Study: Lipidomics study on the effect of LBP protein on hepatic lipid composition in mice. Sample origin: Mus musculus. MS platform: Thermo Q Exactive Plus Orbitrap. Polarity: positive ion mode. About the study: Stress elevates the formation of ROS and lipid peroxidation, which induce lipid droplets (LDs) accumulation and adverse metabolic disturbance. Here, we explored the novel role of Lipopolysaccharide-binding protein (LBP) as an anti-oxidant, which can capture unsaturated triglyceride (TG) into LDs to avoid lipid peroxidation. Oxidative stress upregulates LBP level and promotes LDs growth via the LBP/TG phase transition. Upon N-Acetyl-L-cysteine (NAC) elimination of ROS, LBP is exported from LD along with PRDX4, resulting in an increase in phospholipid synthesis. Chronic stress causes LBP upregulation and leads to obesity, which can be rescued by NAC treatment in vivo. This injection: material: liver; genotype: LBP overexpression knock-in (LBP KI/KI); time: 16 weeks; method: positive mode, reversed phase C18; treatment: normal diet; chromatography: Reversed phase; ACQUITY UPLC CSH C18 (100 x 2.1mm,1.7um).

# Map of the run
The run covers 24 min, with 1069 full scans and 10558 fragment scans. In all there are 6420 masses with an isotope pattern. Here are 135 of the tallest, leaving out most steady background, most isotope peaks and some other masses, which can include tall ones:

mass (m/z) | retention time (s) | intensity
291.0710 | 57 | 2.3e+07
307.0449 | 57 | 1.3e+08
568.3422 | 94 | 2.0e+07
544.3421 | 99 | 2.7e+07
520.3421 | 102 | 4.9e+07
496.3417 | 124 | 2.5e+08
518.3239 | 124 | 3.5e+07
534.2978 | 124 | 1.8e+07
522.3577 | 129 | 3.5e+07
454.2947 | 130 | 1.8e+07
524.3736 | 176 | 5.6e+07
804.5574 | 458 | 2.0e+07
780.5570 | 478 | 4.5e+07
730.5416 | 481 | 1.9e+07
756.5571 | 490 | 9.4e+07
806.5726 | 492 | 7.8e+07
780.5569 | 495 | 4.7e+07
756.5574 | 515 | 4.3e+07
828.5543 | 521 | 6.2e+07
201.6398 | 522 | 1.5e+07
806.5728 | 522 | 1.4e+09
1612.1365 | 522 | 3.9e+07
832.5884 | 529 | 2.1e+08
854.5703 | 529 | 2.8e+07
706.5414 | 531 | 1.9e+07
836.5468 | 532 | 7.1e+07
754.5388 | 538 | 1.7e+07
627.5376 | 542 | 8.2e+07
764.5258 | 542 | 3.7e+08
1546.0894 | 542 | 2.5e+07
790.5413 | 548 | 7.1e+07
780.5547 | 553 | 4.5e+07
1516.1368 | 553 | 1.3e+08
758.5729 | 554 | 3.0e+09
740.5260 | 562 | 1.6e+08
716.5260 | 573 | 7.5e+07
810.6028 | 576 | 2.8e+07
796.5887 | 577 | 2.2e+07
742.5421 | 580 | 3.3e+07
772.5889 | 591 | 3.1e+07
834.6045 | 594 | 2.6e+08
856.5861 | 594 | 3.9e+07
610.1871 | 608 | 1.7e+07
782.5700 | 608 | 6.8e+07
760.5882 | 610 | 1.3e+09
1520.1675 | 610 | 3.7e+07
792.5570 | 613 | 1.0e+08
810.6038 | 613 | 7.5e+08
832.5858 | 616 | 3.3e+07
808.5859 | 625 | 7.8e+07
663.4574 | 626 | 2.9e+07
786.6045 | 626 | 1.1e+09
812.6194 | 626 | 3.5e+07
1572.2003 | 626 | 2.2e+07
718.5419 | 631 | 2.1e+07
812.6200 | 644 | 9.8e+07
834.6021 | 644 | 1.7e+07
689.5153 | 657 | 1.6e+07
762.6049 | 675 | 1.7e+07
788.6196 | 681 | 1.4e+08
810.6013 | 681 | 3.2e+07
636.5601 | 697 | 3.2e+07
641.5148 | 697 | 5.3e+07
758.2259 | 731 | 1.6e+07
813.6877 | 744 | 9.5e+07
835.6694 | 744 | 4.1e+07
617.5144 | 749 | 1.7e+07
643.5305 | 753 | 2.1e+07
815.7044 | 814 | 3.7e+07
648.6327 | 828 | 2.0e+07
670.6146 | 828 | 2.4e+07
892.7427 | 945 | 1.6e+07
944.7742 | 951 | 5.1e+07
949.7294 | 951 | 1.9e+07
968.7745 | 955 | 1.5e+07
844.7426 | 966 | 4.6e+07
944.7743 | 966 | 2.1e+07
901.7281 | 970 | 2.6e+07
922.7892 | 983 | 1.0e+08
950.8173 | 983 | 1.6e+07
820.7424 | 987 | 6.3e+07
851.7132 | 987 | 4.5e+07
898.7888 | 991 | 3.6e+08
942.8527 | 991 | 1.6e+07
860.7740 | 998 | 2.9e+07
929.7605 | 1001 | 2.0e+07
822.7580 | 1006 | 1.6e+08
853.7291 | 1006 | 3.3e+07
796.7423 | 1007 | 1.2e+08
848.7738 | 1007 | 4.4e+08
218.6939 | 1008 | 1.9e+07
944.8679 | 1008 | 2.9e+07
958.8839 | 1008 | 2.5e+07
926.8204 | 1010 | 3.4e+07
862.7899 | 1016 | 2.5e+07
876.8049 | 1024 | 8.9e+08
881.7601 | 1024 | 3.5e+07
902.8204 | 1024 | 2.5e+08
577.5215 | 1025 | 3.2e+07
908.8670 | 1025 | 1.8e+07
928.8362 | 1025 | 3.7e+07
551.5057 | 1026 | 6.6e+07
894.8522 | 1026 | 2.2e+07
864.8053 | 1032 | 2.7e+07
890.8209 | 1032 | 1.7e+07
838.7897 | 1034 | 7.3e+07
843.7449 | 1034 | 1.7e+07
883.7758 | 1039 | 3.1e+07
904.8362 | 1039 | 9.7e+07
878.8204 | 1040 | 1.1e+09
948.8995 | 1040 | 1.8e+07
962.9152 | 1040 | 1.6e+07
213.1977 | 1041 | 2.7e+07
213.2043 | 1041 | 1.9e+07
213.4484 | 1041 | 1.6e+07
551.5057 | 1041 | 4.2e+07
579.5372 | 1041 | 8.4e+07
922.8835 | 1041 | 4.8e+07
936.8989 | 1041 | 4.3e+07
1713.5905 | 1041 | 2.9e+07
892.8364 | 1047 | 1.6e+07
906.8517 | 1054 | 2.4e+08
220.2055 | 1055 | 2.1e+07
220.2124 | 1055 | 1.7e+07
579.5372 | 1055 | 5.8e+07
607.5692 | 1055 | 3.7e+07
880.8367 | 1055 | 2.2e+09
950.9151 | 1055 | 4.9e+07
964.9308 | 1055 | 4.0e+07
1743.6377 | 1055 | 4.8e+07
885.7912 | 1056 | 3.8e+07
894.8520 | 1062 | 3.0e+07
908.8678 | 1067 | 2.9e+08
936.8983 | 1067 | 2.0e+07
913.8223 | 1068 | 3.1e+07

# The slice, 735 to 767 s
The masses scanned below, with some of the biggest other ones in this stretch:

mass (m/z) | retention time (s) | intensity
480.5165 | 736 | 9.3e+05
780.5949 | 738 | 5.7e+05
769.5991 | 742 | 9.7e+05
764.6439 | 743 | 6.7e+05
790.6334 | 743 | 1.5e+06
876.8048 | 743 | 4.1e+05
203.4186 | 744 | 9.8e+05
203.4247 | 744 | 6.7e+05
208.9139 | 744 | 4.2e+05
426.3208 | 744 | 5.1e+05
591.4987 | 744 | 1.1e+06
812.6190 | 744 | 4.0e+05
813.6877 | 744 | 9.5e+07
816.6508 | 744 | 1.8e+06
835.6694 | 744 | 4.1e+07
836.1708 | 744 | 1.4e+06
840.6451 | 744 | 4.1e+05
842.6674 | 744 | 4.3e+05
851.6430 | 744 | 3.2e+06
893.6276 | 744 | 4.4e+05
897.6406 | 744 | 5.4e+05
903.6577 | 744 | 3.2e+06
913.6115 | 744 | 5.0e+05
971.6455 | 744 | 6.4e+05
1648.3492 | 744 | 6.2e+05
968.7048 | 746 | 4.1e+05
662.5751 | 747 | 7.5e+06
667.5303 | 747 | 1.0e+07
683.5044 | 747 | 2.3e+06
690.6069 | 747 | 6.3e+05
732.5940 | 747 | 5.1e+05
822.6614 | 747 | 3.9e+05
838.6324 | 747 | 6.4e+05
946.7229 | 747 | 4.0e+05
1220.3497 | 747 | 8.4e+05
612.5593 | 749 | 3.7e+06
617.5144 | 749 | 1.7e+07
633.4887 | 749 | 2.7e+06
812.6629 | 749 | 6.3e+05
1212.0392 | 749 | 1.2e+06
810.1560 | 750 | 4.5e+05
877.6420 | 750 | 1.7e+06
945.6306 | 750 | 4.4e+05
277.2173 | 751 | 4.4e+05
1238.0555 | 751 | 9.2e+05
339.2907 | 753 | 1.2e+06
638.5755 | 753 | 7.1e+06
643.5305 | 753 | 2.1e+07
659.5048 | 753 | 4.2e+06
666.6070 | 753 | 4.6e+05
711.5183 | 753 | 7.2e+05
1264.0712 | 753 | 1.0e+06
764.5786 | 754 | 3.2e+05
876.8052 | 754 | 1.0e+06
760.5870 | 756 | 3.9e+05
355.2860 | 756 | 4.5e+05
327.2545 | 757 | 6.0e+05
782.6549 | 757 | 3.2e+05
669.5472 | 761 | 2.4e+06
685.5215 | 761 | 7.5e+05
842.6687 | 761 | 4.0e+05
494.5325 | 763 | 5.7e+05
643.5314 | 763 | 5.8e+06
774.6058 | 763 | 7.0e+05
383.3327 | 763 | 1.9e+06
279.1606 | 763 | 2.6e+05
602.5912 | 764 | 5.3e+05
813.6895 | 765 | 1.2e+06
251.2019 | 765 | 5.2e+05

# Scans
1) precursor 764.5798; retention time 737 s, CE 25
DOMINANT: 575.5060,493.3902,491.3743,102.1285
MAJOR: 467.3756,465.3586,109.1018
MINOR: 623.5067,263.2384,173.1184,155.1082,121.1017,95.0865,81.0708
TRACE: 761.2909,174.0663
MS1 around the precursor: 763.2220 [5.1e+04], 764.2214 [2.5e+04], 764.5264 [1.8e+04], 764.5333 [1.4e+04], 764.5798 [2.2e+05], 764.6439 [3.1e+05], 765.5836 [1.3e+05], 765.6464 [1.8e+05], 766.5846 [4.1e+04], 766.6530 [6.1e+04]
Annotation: Fragments with one fitting formula: 173.1184 C9H17O3+, 155.1082 C9H15O2+, 121.1017 C9H13+, 109.1018 C8H13+, 102.1285 C6H16N+, 95.0865 C7H11+, 81.0708 C6H9+. The spectrum may be mixed.

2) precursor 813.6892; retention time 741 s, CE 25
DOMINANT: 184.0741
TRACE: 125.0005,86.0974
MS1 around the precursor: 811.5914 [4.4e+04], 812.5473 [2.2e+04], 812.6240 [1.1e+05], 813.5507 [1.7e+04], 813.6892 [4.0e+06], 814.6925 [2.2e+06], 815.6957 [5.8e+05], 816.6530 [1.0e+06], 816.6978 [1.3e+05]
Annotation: [M+H]+ of SM 42:2;O2, C47H93N2O6P.
Peaks:
- 184.0741 C5H15NO4P+
- 86.0974 C5H12N+

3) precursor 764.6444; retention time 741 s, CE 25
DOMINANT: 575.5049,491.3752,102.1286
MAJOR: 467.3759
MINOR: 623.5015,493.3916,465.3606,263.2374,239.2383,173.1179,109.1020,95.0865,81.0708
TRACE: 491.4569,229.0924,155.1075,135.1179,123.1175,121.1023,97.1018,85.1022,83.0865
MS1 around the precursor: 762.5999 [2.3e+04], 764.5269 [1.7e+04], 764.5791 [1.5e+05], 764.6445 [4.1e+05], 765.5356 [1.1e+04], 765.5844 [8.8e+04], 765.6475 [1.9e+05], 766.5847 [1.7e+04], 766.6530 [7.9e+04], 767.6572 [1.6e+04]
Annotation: Tentative composition C46H86NO7+.
Peaks:
- 493.3916 C30H53O5+
- 467.3759 C28H51O5+
- 465.3606 C28H49O5+
- 239.2383 C16H31O+
- 173.1179 C9H17O3+
- 123.1175 C9H15+
- 121.1023 C9H13+
- 109.1020 C8H13+
- 95.0865 C7H11+
- 81.0708 C6H9+

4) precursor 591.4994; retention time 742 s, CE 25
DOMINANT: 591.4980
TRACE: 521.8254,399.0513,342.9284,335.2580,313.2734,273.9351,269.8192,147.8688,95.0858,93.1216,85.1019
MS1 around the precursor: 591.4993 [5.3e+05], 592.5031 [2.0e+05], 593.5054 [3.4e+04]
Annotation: Ion formula C35H68NaO5+; adduct and structure open. A better scan would help confirm this.

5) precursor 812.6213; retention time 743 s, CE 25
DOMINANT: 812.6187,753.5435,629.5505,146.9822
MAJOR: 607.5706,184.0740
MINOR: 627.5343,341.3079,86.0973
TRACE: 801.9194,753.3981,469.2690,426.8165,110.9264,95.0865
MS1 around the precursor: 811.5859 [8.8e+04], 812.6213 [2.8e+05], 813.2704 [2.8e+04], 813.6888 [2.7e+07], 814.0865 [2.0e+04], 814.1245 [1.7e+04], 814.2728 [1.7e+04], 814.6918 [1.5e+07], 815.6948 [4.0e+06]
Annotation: Tentatively the lipid PC 36:0 (C44H88NO8P, [M+Na]+).
Peaks:
- 812.6187 precursor
- 341.3079 C21H41O3+
- 146.9822 C2H5NaO4P+
- 86.0973 C5H12N+

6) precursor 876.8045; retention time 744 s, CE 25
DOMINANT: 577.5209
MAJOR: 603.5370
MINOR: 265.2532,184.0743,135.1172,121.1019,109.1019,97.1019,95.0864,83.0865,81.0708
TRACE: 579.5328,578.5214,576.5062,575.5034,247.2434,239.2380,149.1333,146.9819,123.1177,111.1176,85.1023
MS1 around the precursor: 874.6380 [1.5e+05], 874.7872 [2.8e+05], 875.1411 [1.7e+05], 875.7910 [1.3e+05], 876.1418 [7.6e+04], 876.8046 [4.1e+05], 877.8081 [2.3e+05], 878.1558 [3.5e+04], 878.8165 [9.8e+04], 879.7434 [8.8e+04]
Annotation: Level 3: TG 52:2 | C55H102O6 | [M+NH4]+.
Peaks:
- 239.2380 C16H31O+
- 135.1172 C10H15+
- 123.1177 C9H15+
- 121.1019 C9H13+
- 109.1019 C8H13+
- 97.1019 C7H13+
- 95.0864 C7H11+
- 83.0865 C6H11+
- 81.0708 C6H9+

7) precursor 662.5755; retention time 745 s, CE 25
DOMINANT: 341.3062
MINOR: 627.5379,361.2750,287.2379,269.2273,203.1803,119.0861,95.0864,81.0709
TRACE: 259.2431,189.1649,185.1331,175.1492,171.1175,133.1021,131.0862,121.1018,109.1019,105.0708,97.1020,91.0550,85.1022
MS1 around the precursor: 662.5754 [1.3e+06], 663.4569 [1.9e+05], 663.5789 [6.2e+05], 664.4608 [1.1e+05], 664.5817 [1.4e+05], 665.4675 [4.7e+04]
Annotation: DG 18:0_20:4, C41H72O5, [M+NH4]+; diacylglycerol by its class-specific fragments.
Peaks:
- 627.5379 C41H71O4+ (H2O + NH3 lost)
- 203.1803 C15H23+
- 133.1021 C10H13+
- 121.1018 C9H13+
- 119.0861 C9H11+
- 109.1019 C8H13+
- 95.0864 C7H11+
- 81.0709 C6H9+

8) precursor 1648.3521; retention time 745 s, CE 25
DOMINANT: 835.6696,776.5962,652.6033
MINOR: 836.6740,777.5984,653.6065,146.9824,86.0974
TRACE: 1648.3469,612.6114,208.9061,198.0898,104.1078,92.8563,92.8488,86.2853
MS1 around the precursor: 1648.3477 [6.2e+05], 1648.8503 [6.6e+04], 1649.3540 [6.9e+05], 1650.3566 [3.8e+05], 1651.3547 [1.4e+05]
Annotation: Appears at about the same time as scan 2, and the two masses fit one molecule, C47H93N2O6P, as [M+H]+ there and [2M+Na]+ here. That would make the ion C94H186N4NaO12P2+.

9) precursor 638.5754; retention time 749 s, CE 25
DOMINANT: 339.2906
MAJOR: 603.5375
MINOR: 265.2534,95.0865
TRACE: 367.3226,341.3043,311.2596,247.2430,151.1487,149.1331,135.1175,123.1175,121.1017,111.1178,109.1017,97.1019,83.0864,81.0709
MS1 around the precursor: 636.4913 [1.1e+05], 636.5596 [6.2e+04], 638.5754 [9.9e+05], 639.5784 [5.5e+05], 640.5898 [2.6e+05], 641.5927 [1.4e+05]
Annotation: [M+NH4]+ of DG 18:1_18:1, C39H72O5 (rule-based lipid annotation).
Peaks:
- 603.5375 C39H71O4+ (H2O + NH3 lost)
- 95.0865 C7H11+

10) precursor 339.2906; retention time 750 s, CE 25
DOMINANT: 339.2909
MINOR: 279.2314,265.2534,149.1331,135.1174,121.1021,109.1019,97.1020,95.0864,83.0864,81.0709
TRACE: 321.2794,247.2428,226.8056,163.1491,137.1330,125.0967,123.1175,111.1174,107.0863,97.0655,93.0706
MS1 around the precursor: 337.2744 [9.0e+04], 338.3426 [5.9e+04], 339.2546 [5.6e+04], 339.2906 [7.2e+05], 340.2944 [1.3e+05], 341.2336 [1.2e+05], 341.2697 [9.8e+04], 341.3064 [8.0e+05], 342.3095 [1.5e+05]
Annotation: Ion formula C21H39O3+; adduct and structure open. Likely class: Glycerolipids. Possibly formed in the source.
Peaks:
- 339.2909 precursor
- 163.1491 C12H19+
- 149.1331 C11H17+
- 137.1330 C10H17+
- 135.1174 C10H15+
- 125.0967 C8H13O+
- 123.1175 C9H15+
- 121.1021 C9H13+
- 111.1174 C8H15+
- 109.1019 C8H13+
- 107.0863 C8H11+
- 97.1020 C7H13+
- 97.0655 C6H9O+
- 95.0864 C7H11+
- 93.0706 C7H9+
- 83.0864 C6H11+
- 81.0709 C6H9+

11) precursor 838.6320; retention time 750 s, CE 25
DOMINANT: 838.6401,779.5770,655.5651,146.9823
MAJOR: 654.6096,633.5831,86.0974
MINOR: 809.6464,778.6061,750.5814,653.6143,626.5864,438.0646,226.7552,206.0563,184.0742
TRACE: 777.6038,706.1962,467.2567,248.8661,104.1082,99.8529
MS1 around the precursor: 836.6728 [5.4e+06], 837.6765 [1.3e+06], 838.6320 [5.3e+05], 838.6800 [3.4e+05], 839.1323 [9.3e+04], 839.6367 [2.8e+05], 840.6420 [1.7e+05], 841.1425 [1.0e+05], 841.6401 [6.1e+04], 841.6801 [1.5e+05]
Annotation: [M+Na]+ of PC 38:1, C46H90NO8P. Another ion of the same compound would help confirm this.
Peaks:
- 838.6401 precursor
- 750.5814 C42H82NNaO6P+ (C4H8O2 lost)
- 654.6096 C40H80NO5+
- 653.6143 C41H81O5+
- 633.5831 C39H78NaO4+
- 467.2567 C23H41NaO6P+
- 206.0563 C5H14NNaO4P+
- 146.9823 C2H5NaO4P+
- 104.1082 C5H14NO+
- 86.0974 C5H12N+

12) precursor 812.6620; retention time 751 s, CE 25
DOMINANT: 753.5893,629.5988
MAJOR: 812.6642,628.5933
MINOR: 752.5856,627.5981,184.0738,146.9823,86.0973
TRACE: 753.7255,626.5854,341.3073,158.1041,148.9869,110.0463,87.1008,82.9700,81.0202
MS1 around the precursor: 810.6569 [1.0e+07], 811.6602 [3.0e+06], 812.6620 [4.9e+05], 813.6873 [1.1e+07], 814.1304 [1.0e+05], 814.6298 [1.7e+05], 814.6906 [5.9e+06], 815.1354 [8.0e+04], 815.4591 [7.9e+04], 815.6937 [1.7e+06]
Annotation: Mass differences fit C3H9N to 753.5893. Fragments with one fitting formula: 86.0973 C5H12N+.

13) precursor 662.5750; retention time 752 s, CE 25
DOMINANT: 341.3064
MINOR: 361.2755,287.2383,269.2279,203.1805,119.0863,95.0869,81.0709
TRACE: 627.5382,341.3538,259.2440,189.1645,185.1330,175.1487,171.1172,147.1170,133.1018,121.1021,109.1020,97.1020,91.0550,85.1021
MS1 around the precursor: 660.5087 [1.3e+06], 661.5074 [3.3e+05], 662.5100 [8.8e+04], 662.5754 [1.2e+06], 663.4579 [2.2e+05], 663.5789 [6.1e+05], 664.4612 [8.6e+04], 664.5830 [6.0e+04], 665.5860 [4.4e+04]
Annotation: [M+NH4]+ of DG 18:0_20:4, C41H72O5 (rule-based lipid annotation).
Peaks:
- 627.5382 C41H71O4+ (H2O + NH3 lost)
- 361.2755 C23H37O3+
- 287.2383 C20H31O+
- 269.2279 C20H29+
- 203.1805 C15H23+
- 189.1645 C14H21+
- 133.1018 C10H13+
- 119.0863 C9H11+
- 95.0869 C7H11+
- 81.0709 C6H9+

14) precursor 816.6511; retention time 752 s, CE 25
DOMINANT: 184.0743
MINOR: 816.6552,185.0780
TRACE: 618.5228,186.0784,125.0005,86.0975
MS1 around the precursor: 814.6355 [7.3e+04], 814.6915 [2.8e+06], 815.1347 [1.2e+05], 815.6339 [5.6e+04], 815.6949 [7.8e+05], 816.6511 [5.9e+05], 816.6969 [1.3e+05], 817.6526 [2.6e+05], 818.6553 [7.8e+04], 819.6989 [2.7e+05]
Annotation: Elutes with scan 11, and together they fit one molecule, C46H90NO8P, as [M+Na]+ there and [M+H]+ here. Fragments are those of a phosphatidylcholine. Mass fits PC 38:1, C46H90NO8P, as [M+H]+.
Peaks:
- 816.6552 precursor
- 184.0743 C5H15NO4P+
- 86.0975 C5H12N+

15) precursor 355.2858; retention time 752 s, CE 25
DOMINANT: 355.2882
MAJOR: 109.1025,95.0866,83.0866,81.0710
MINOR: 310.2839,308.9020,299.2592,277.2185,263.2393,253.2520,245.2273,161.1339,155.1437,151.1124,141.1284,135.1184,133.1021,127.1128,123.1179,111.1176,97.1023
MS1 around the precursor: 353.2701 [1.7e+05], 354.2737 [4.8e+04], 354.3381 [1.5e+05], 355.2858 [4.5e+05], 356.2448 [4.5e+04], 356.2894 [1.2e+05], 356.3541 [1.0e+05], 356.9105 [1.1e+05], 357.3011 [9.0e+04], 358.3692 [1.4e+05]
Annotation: Ion formula C21H39O4+; adduct and structure open.
Peaks:
- 355.2882 precursor
- 277.2185 C18H29O2+
- 263.2393 C18H31O+ (C3H8O3 lost)
- 161.1339 C12H17+
- 155.1437 C10H19O+
- 151.1124 C10H15O+
- 141.1284 C9H17O+
- 135.1184 C10H15+
- 133.1021 C10H13+
- 127.1128 C8H15O+
- 123.1179 C9H15+
- 111.1176 C8H15+
- 109.1025 C8H13+
- 97.1023 C7H13+
- 95.0866 C7H11+
- 83.0866 C6H11+
- 81.0710 C6H9+

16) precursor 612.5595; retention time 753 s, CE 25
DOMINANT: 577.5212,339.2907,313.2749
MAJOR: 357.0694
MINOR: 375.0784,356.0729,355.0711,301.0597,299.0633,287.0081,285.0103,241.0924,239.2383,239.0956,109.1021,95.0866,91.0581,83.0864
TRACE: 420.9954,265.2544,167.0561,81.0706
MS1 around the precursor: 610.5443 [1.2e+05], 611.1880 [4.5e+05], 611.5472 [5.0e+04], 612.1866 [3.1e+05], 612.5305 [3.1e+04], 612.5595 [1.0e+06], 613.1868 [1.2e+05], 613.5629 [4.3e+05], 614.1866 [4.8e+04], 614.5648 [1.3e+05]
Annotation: DG 16:0_18:1, C37H70O5, [M+NH4]+; diacylglycerol by its class-specific fragments.
Peaks:
- 265.2544 C18H33O+
- 239.2383 C16H31O+
- 109.1021 C8H13+
- 95.0866 C7H11+
- 83.0864 C6H11+
- 81.0706 C6H9+

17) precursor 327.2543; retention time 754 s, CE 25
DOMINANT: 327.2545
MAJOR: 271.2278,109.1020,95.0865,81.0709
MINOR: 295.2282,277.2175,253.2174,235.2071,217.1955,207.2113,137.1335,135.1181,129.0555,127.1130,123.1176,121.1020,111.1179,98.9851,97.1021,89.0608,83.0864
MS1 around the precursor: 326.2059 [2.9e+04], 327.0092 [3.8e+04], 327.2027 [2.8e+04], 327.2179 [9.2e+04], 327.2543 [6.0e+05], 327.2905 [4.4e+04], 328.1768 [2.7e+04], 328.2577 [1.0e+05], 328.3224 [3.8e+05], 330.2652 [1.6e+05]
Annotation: Ion formula C19H35O4+; adduct and structure open.
Peaks:
- 327.2545 precursor
- 295.2282 C18H31O3+ (CH4O lost)
- 253.2174 C16H29O2+ (C3H6O2 lost)
- 235.2071 C16H27O+ (C3H8O3 lost)
- 137.1335 C10H17+
- 135.1181 C10H15+
- 129.0555 C6H9O3+
- 127.1130 C8H15O+
- 123.1176 C9H15+
- 121.1020 C9H13+
- 111.1179 C8H15+
- 109.1020 C8H13+
- 97.1021 C7H13+
- 95.0865 C7H11+
- 83.0864 C6H11+
- 81.0709 C6H9+

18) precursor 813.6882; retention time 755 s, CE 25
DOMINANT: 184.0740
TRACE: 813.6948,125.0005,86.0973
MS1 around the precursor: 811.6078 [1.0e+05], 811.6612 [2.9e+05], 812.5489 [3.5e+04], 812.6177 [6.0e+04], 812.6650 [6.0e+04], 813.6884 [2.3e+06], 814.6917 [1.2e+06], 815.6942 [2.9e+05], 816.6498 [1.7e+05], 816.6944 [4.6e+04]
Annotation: [M+H]+ of SM 42:2;O2, C47H93N2O6P.
Peaks:
- 813.6948 precursor
- 184.0740 C5H15NO4P+
- 86.0973 C5H12N+

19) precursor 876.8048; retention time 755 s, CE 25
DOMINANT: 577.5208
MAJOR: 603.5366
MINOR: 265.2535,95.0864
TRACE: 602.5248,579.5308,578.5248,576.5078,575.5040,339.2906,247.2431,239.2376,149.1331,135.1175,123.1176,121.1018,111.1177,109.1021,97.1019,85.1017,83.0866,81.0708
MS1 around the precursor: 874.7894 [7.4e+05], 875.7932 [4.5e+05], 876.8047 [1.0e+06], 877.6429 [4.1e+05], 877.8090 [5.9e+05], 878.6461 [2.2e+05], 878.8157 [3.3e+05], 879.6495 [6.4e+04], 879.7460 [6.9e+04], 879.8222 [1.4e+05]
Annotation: Level 3: TG 52:2 | C55H102O6 | [M+NH4]+.
Peaks:
- 95.0864 C7H11+
- 83.0866 C6H11+
- 81.0708 C6H9+

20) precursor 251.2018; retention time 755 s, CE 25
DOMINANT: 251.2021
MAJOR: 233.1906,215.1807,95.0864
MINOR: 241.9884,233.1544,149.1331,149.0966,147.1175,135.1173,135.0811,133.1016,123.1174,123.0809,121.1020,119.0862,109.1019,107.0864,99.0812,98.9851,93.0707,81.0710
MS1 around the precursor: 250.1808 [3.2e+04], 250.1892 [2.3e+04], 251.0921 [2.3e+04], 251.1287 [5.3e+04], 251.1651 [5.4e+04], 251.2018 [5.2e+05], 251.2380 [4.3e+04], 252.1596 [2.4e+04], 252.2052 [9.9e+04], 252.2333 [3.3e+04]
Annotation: Ion formula C16H27O2+; adduct and structure open.
Peaks:
- 251.2021 precursor
- 215.1807 C16H23+ (2 H2O lost)
- 149.1331 C11H17+
- 149.0966 C10H13O+
- 147.1175 C11H15+
- 135.1173 C10H15+
- 135.0811 C9H11O+
- 133.1016 C10H13+
- 123.1174 C9H15+
- 123.0809 C8H11O+
- 121.1020 C9H13+
- 119.0862 C9H11+
- 109.1019 C8H13+
- 107.0864 C8H11+
- 99.0812 C6H11O+
- 95.0864 C7H11+
- 93.0707 C7H9+
- 81.0710 C6H9+

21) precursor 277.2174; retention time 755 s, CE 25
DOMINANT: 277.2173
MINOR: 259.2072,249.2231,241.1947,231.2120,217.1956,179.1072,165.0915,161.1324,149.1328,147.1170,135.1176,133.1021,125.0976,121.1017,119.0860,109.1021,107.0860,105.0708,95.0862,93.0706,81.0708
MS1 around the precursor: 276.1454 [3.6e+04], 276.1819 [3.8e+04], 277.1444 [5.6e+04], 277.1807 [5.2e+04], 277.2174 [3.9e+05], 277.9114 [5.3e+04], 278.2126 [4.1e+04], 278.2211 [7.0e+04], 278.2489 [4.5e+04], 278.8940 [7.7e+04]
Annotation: Ion formula C18H29O2+; adduct and structure open.
Peaks:
- 277.2173 precursor
- 259.2072 C18H27O+ (H2O lost)
- 249.2231 C17H29O+ (CO lost)
- 231.2120 C17H27+ (CH2O2 lost)
- 165.0915 C10H13O2+
- 149.1328 C11H17+
- 135.1176 C10H15+
- 133.1021 C10H13+
- 125.0976 C8H13O+
- 121.1017 C9H13+
- 119.0860 C9H11+
- 109.1021 C8H13+
- 107.0860 C8H11+
- 105.0708 C8H9+
- 95.0862 C7H11+
- 93.0706 C7H9+
- 81.0708 C6H9+

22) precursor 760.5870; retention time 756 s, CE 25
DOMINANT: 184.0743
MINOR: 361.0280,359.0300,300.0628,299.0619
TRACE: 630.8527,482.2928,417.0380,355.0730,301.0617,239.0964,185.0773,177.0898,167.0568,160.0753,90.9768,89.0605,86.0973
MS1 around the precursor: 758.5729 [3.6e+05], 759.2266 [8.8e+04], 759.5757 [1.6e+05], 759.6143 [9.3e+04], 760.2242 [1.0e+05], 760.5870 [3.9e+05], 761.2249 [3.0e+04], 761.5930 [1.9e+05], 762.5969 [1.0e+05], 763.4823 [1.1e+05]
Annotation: Fragments are those of a phosphatidylcholine. Mass fits PC 34:1, C42H82NO8P, as [M+H]+.
Peaks:
- 184.0743 C5H15NO4P+
- 86.0973 C5H12N+

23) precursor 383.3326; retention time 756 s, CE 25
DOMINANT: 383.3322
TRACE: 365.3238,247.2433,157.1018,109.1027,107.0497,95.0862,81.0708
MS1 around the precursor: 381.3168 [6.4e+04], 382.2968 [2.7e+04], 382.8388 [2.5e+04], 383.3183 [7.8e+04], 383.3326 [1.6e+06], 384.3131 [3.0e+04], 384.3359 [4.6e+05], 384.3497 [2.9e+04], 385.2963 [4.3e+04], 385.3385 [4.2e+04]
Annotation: Ion formula C27H43O+; adduct and structure open. Likely class: Steroids and steroid derivatives.
Peaks:
- 383.3322 precursor
- 365.3238 C27H41+ (H2O lost)
- 247.2433 C18H31+
- 157.1018 C12H13+
- 109.1027 C8H13+
- 107.0497 C7H7O+
- 95.0862 C7H11+
- 81.0708 C6H9+

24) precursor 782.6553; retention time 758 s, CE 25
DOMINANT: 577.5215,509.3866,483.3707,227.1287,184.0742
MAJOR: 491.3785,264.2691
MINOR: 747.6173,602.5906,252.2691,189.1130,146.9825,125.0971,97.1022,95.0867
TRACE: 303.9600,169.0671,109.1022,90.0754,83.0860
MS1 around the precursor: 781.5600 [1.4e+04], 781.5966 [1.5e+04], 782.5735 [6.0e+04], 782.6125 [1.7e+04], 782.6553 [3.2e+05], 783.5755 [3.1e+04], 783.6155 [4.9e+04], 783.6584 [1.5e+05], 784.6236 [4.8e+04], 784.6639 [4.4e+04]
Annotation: Fragments with one fitting formula: 125.0971 C8H13O+, 97.1022 C7H13+, 95.0867 C7H11+.

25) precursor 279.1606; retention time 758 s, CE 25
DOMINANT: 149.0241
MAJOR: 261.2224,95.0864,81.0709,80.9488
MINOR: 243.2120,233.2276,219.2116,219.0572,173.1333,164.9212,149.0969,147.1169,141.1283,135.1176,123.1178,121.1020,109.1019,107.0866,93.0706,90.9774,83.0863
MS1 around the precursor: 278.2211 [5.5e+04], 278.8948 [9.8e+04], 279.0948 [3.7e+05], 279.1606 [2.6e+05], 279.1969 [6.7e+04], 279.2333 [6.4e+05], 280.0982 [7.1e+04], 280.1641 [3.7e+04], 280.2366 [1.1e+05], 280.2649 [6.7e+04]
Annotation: Ion formula C16H23O4+; adduct and structure open.
Peaks:
- 173.1333 C13H17+
- 149.0969 C10H13O+
- 149.0241 C8H5O3+
- 141.1283 C9H17O+
- 135.1176 C10H15+
- 123.1178 C9H15+
- 121.1020 C9H13+
- 109.1019 C8H13+
- 107.0866 C8H11+
- 95.0864 C7H11+
- 93.0706 C7H9+
- 83.0863 C6H11+
- 81.0709 C6H9+

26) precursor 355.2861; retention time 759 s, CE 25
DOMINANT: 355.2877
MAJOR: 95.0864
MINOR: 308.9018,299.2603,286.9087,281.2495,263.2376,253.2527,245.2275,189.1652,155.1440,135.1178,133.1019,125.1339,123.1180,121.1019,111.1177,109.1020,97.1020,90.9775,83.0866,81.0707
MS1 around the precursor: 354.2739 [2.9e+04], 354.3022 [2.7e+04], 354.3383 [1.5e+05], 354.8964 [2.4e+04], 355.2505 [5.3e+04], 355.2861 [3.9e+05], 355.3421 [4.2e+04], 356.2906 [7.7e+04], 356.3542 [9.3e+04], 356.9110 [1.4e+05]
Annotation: Ion formula C21H39O4+; adduct and structure open.
Peaks:
- 355.2877 precursor
- 299.2603 C18H35O3+ (C3H4O lost)
- 281.2495 C18H33O2+ (C3H6O2 lost)
- 245.2275 C18H29+
- 189.1652 C14H21+
- 155.1440 C10H19O+
- 135.1178 C10H15+
- 133.1019 C10H13+
- 125.1339 C9H17+
- 123.1180 C9H15+
- 121.1019 C9H13+
- 111.1177 C8H15+
- 109.1020 C8H13+
- 97.1020 C7H13+
- 95.0864 C7H11+
- 83.0866 C6H11+
- 81.0707 C6H9+

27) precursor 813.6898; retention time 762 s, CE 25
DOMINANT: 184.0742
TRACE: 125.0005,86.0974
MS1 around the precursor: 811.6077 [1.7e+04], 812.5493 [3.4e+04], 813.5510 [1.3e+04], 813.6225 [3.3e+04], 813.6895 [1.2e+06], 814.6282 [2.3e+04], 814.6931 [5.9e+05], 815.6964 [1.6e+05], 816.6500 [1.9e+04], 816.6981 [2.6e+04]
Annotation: [M+H]+ of SM 42:2;O2, C47H93N2O6P.
Peaks:
- 184.0742 C5H15NO4P+
- 86.0974 C5H12N+

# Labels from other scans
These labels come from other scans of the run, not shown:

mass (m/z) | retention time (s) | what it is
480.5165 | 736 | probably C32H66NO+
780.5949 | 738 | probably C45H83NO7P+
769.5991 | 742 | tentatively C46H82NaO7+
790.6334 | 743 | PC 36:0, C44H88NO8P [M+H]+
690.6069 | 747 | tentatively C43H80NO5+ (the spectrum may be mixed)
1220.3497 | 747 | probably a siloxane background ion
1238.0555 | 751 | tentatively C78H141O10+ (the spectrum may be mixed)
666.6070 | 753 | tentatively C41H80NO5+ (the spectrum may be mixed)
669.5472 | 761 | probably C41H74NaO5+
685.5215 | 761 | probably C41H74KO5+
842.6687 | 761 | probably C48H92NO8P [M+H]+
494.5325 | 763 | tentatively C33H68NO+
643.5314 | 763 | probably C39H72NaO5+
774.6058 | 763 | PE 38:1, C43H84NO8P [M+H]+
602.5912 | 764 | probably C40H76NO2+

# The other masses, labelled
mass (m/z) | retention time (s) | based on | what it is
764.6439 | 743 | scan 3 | tentatively C46H86NO7+
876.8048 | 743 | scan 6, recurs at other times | TG 52:2, C55H102O6 [M+NH4]+ (perhaps background, or a peak's tail)
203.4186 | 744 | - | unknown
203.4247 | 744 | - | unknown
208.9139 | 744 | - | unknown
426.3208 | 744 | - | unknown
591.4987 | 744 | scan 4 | probably C35H68NaO5+
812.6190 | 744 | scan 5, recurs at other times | tentatively PC 36:0, C44H88NO8P [M+Na]+ (perhaps background, or a peak's tail)
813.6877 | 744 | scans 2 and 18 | SM 42:2;O2, C47H93N2O6P [M+H]+
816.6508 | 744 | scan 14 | PC 38:1, C46H90NO8P [M+H]+
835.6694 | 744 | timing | probably [M+Na]+ of the molecule that gives 813.6877 (SM 42:2;O2)
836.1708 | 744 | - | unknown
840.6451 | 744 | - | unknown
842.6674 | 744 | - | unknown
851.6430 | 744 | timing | probably [M+K]+ of the molecule that gives 813.6877 (SM 42:2;O2)
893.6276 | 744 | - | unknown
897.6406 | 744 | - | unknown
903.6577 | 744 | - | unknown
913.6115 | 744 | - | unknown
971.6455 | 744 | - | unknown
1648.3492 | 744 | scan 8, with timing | probably [2M+Na]+ of the molecule that gives 813.6877 (SM 42:2;O2)
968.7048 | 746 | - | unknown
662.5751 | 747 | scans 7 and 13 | DG 18:0_20:4, C41H72O5 [M+NH4]+
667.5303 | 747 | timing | probably [M+Na]+ of the molecule that gives 662.5751 (DG 18:0_20:4)
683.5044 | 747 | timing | probably [M+K]+ of the molecule that gives 662.5751 (DG 18:0_20:4)
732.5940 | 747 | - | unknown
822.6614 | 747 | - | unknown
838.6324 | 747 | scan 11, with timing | probably [M+Na]+ of the molecule that gives 816.6508 (PC 38:1)
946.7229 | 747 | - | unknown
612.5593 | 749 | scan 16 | DG 16:0_18:1, C37H70O5 [M+NH4]+
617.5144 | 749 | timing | probably [M+Na]+ of the molecule that gives 612.5593 (DG 16:0_18:1)
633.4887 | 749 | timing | probably [M+K]+ of the molecule that gives 612.5593 (DG 16:0_18:1)
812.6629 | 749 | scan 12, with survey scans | probably an isotope peak of 809.6540
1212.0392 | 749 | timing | probably [2M+Na]+ of the molecule that gives 612.5593 (DG 16:0_18:1)
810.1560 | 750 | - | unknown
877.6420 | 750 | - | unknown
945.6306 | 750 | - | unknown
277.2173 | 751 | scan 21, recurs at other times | C18H29O2+ (perhaps background, or a peak's tail)
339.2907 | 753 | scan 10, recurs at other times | C21H39O3+ (perhaps background, or a peak's tail)
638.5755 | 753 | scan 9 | DG 18:1_18:1, C39H72O5 [M+NH4]+
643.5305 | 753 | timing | probably [M+Na]+ of the molecule that gives 638.5755 (DG 18:1_18:1)
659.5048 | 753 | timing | probably [M+K]+ of the molecule that gives 638.5755 (DG 18:1_18:1)
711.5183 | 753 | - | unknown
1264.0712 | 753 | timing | probably [2M+Na]+ of the molecule that gives 638.5755 (DG 18:1_18:1)
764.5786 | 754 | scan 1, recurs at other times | unknown (perhaps background, or a peak's tail)
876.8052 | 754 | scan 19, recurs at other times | TG 52:2, C55H102O6 [M+NH4]+ (perhaps background, or a peak's tail)
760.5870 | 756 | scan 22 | PC 34:1, C42H82NO8P [M+H]+
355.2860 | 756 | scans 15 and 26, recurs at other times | C21H39O4+ (perhaps background, or a peak's tail)
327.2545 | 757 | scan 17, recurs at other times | C19H35O4+ (perhaps background, or a peak's tail)
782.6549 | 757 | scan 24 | unknown
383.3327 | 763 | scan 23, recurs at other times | C27H43O+ (perhaps background, or a peak's tail)
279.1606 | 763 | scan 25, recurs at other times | C16H23O4+ (perhaps background, or a peak's tail)
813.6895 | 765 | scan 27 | SM 42:2;O2, C47H93N2O6P [M+H]+
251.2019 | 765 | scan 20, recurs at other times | C16H27O2+ (perhaps background, or a peak's tail)

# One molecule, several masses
- At 744 s, 4 masses probably come from one molecule, SM 42:2;O2 (C47H93N2O6P): 813.6877 [M+H]+, 835.6694 [M+Na]+, 851.6430 [M+K]+ and 1648.3492 [2M+Na]+.
- At 744 s, 2 masses probably come from one molecule, PC 38:1 (C46H90NO8P): 816.6508 [M+H]+ and 838.6324 [M+Na]+.
- At 747 s, 3 masses probably come from one molecule, DG 18:0_20:4 (C41H72O5): 662.5751 [M+NH4]+, 667.5303 [M+Na]+ and 683.5044 [M+K]+.
- At 749 s, 4 masses probably come from one molecule, DG 16:0_18:1 (C37H70O5): 612.5593 [M+NH4]+, 617.5144 [M+Na]+, 633.4887 [M+K]+ and 1212.0392 [2M+Na]+.
- At 753 s, 4 masses probably come from one molecule, DG 18:1_18:1 (C39H72O5): 638.5755 [M+NH4]+, 643.5305 [M+Na]+, 659.5048 [M+K]+ and 1264.0712 [2M+Na]+.